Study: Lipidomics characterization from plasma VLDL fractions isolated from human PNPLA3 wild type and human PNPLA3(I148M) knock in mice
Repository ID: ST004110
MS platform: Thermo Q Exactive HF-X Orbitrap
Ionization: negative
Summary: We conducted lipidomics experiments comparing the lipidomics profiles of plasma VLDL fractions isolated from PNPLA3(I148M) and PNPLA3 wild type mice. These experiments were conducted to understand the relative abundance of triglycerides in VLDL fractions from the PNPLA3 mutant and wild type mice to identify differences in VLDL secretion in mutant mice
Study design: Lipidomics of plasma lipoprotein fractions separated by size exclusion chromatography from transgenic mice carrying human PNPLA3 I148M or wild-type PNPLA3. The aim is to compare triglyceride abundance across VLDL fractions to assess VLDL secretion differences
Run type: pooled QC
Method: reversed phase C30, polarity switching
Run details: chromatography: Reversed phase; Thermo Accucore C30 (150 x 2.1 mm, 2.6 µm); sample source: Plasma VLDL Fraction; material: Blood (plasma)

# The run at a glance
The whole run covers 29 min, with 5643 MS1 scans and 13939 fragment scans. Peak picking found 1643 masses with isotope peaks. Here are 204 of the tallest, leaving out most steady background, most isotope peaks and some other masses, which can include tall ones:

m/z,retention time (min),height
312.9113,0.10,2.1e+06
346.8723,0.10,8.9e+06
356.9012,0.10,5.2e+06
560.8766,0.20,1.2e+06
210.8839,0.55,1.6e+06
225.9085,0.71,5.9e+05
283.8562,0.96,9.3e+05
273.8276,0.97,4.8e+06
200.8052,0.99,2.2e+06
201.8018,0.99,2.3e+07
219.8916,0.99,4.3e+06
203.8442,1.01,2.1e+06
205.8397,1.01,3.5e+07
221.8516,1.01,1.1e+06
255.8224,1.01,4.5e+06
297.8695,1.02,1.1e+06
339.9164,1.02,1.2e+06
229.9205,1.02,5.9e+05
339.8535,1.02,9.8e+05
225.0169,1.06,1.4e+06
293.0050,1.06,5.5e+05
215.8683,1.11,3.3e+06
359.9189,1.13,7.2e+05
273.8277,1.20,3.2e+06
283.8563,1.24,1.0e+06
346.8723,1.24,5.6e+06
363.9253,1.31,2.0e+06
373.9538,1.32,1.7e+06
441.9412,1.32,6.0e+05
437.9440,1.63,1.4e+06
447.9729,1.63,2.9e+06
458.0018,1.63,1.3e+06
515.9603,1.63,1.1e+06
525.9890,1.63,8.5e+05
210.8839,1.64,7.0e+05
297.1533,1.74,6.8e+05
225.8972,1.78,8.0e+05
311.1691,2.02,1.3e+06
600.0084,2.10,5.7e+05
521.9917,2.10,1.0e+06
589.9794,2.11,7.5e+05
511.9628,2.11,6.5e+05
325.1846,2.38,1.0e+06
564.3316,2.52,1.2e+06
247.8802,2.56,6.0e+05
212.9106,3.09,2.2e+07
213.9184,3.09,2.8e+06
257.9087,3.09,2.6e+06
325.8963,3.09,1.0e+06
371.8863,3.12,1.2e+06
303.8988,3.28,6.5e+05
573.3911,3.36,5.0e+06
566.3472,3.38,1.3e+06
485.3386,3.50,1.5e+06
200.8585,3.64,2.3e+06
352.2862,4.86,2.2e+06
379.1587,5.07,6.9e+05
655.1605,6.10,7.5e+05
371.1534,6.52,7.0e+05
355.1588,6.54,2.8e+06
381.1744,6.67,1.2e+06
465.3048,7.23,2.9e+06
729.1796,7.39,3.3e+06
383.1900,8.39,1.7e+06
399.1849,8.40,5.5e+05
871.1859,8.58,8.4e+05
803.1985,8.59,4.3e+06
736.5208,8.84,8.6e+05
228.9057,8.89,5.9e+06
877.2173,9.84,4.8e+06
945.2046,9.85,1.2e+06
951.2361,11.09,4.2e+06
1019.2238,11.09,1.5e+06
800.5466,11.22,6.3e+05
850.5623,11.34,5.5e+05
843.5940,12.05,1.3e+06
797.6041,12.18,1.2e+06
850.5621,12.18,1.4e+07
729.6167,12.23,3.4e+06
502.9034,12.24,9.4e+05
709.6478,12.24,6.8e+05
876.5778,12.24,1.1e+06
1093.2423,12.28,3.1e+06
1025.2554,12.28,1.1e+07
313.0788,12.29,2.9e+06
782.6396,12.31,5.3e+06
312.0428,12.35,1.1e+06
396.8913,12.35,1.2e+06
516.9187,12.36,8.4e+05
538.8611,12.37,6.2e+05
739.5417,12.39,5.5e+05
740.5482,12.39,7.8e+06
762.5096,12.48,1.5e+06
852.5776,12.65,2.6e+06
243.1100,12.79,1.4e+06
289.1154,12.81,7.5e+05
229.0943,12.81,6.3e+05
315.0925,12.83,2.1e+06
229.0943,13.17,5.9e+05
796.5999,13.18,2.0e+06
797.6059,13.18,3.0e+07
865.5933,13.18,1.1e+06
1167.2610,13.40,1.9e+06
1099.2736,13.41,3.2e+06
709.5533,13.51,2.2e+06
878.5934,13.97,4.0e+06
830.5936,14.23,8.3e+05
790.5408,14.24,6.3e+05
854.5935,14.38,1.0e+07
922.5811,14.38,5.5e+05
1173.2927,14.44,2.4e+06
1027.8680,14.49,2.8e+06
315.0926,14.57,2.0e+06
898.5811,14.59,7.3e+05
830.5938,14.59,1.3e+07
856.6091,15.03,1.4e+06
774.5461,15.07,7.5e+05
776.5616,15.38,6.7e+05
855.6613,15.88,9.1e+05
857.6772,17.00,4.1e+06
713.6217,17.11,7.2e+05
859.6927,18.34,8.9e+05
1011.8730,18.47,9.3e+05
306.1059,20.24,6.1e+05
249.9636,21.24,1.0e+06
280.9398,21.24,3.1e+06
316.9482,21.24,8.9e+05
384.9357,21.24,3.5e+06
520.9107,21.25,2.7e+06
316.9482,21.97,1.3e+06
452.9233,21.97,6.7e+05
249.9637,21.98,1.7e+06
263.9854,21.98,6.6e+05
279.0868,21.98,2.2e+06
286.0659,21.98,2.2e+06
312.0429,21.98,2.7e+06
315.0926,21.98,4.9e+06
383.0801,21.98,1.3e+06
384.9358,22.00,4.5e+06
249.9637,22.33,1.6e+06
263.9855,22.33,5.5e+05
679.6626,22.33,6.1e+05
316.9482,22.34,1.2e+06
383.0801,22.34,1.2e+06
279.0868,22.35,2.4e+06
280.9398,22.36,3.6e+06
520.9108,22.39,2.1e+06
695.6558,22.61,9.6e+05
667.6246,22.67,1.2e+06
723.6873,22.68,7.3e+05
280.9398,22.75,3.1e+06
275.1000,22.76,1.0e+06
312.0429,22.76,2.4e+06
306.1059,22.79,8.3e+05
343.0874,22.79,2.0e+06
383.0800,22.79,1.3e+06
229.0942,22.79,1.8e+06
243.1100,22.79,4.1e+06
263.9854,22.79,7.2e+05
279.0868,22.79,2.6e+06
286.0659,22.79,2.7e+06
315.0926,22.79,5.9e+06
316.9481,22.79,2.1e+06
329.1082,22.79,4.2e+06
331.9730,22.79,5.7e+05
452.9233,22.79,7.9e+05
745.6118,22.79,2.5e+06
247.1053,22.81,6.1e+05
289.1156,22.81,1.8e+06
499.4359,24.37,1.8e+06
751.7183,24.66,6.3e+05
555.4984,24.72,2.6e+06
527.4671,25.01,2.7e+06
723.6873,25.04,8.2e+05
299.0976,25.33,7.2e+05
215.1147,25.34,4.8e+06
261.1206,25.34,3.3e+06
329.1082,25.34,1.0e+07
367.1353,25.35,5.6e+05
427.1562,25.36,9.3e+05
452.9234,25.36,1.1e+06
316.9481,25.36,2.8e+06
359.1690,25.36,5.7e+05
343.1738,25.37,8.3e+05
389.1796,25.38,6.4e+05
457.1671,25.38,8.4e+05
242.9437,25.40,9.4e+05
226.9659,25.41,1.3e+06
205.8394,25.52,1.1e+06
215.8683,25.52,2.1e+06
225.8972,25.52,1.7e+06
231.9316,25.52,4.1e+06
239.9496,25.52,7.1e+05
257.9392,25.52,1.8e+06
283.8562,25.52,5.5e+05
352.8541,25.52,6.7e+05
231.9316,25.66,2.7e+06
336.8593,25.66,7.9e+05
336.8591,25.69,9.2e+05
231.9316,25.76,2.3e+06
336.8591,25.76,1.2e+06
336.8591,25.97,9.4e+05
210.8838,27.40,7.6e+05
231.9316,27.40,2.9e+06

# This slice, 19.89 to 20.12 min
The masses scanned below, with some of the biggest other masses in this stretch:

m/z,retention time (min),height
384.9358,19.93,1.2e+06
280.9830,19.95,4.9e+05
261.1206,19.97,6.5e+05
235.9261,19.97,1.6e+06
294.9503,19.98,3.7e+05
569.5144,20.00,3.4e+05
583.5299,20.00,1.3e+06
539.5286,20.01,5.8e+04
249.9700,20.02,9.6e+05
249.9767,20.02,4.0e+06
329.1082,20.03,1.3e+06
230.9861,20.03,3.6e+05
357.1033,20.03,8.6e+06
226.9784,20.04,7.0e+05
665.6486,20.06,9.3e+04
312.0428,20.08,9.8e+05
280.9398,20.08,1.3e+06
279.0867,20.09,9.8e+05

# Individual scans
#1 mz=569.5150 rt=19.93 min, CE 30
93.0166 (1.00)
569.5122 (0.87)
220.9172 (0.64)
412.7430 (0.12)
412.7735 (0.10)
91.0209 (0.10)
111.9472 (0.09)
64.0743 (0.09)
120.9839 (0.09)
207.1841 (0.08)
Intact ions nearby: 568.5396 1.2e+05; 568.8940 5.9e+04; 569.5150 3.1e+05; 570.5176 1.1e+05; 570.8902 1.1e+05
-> The ion is C35H69O5-. This ion alone may not settle the call. Some main peaks are unassigned, so the spectrum may be mixed.

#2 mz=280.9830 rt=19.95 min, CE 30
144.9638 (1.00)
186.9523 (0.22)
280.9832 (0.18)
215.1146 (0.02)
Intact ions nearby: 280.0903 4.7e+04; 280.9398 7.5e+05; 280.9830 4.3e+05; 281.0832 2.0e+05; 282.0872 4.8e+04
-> Likely inorganic or metal-containing ion. The spectrum may be mixed.

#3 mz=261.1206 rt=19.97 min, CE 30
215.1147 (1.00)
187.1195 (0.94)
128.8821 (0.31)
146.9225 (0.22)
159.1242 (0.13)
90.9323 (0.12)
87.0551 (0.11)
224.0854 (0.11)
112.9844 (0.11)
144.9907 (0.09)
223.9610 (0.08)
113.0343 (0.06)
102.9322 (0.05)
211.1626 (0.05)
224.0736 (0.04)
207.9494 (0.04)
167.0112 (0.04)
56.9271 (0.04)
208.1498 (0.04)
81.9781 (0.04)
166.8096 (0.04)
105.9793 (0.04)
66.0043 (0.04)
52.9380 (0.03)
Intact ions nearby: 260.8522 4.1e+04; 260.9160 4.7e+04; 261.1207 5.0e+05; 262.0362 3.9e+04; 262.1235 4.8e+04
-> Best ion formula, uncertain: C9H17N4O5-.
Peak formulas, by exact mass: 159.1242 C6H15N4O-; 187.1195 C7H15N4O2- (C2H2O3 lost); 215.1147 C8H15N4O3- (CH2O2 lost)

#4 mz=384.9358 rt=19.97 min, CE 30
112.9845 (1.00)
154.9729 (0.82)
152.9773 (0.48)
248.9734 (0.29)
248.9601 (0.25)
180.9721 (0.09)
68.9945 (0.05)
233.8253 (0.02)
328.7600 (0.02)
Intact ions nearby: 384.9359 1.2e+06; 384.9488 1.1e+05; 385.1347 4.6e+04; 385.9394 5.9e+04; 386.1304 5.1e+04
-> Likely inorganic or metal-containing ion.

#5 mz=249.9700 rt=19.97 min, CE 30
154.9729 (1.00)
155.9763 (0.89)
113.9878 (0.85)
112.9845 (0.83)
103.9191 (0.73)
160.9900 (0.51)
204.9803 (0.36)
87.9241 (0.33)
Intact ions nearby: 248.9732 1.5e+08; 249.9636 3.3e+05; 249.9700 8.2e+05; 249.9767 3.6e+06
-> Likely inorganic or metal-containing ion. The spectrum may be mixed.

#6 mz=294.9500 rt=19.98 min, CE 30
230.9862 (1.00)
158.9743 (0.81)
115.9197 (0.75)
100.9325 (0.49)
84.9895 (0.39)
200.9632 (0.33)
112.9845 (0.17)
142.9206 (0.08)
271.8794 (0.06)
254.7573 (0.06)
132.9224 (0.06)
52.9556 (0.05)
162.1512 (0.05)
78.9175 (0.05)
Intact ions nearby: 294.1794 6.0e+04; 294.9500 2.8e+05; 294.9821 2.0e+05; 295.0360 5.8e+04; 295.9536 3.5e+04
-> Likely inorganic or metal-containing ion.

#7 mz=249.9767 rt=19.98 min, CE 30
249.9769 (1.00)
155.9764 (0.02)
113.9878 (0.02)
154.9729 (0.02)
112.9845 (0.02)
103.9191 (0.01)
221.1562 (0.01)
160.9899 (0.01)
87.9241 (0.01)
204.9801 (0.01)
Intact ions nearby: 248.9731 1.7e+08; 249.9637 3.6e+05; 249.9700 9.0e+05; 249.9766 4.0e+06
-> Likely inorganic or metal-containing ion.

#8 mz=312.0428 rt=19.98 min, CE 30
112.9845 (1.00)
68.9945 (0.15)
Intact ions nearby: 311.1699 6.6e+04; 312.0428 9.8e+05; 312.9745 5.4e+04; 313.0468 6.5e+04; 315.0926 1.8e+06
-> Likely inorganic or metal-containing ion.

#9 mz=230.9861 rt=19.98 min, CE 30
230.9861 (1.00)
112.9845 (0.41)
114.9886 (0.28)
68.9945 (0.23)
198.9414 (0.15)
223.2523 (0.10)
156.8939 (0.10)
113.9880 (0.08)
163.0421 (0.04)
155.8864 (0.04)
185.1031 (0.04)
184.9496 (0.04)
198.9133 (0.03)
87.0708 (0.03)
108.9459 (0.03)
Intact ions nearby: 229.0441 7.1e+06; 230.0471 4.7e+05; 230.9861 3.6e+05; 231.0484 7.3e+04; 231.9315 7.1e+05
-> Likely inorganic or metal-containing ion.

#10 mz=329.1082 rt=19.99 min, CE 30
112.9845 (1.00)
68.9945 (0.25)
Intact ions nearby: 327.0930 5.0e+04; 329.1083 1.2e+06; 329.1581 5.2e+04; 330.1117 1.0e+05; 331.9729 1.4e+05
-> Likely formula C8H16N4O3 ([M+CF3COO]-, ion C10H16F3N4O5-). Class: Carboxylic acids and derivatives. This ion alone may not settle the call.
Peak formulas, by exact mass: 112.9845 C2F3O2-

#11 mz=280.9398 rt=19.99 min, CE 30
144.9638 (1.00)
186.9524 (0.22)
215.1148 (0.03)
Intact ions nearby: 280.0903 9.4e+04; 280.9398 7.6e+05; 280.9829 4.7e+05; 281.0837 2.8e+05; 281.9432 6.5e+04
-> Likely inorganic or metal-containing ion.

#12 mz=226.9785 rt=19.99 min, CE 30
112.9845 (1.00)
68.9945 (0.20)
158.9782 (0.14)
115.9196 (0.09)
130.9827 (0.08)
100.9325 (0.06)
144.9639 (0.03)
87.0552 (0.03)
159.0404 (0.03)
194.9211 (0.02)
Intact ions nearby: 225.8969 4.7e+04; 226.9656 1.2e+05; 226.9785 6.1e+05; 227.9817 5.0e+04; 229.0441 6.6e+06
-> Likely inorganic or metal-containing ion.

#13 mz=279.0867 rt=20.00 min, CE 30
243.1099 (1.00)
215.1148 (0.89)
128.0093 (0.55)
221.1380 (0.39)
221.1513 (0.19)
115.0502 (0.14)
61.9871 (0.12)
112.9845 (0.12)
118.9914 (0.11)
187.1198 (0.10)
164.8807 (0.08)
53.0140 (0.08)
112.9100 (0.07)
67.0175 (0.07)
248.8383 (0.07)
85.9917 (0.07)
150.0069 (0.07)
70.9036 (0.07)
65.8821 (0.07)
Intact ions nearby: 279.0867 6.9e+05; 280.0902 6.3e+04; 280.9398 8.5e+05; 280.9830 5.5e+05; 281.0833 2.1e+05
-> Precursor loses HCl to 243.1099. Candidate ion formulas, none certain: C9H16ClN4O4- 0.12.

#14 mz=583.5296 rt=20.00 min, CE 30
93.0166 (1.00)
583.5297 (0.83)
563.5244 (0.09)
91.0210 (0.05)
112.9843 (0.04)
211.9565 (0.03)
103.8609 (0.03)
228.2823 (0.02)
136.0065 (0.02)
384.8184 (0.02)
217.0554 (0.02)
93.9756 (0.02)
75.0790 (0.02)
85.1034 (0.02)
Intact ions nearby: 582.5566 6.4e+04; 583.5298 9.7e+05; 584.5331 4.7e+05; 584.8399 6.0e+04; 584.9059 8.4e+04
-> Best ion formula, uncertain: C36H71O5-. This ion alone may not settle the call. Some main peaks are unassigned, so the spectrum may be mixed.

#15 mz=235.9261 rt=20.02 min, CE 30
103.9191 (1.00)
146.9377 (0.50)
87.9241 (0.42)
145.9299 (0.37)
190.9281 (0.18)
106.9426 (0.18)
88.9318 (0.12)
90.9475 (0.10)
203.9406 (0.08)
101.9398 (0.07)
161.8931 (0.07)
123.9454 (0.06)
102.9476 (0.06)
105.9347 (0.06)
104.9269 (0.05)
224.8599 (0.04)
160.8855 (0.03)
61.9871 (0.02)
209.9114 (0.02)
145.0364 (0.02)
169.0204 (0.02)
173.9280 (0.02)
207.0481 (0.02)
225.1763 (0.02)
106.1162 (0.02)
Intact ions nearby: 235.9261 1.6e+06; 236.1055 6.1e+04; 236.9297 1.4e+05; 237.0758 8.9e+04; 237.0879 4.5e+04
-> Likely inorganic or metal-containing ion.

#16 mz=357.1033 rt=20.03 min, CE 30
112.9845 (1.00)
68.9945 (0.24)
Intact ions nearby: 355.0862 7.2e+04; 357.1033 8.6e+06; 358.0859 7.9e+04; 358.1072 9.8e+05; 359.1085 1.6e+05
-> Best ion formula, uncertain: C11H18N4NaO8-. This ion alone may not settle the call.

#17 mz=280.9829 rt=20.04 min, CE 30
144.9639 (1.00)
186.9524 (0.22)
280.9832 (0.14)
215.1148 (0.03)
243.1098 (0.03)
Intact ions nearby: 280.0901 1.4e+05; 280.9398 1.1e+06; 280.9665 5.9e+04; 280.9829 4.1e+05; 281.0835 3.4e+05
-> Likely inorganic or metal-containing ion. The spectrum may be mixed.

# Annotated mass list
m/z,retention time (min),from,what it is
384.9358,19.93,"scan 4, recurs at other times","probably an inorganic or metal-containing ion (perhaps background, or a peak's tail)"
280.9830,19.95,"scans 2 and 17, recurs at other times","probably an inorganic or metal-containing ion (perhaps background, or a peak's tail)"
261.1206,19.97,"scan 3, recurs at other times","tentatively C9H17N4O5- (perhaps background, or a peak's tail)"
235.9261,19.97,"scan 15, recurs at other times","probably an inorganic or metal-containing ion (perhaps background, or a peak's tail)"
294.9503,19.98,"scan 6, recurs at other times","probably an inorganic or metal-containing ion (perhaps background, or a peak's tail)"
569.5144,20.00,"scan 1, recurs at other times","probably C35H69O5- (the spectrum may be mixed) (perhaps background, or a peak's tail)"
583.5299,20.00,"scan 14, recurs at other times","tentatively C36H71O5- (the spectrum may be mixed) (perhaps background, or a peak's tail)"
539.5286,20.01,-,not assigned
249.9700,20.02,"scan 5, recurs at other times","probably an inorganic or metal-containing ion (perhaps background, or a peak's tail)"
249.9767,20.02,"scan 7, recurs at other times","probably an inorganic or metal-containing ion (perhaps background, or a peak's tail)"
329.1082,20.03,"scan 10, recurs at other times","probably C8H16N4O3 [M+CF3COO]- (perhaps background, or a peak's tail)"
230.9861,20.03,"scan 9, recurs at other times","probably an inorganic or metal-containing ion (perhaps background, or a peak's tail)"
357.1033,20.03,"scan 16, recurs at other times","tentatively C11H18N4NaO8- (perhaps background, or a peak's tail)"
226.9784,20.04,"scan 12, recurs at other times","probably an inorganic or metal-containing ion (perhaps background, or a peak's tail)"
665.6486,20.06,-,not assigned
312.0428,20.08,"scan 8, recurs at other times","probably an inorganic or metal-containing ion (perhaps background, or a peak's tail)"
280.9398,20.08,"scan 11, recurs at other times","probably an inorganic or metal-containing ion (perhaps background, or a peak's tail)"
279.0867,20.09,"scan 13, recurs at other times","not assigned (perhaps background, or a peak's tail)"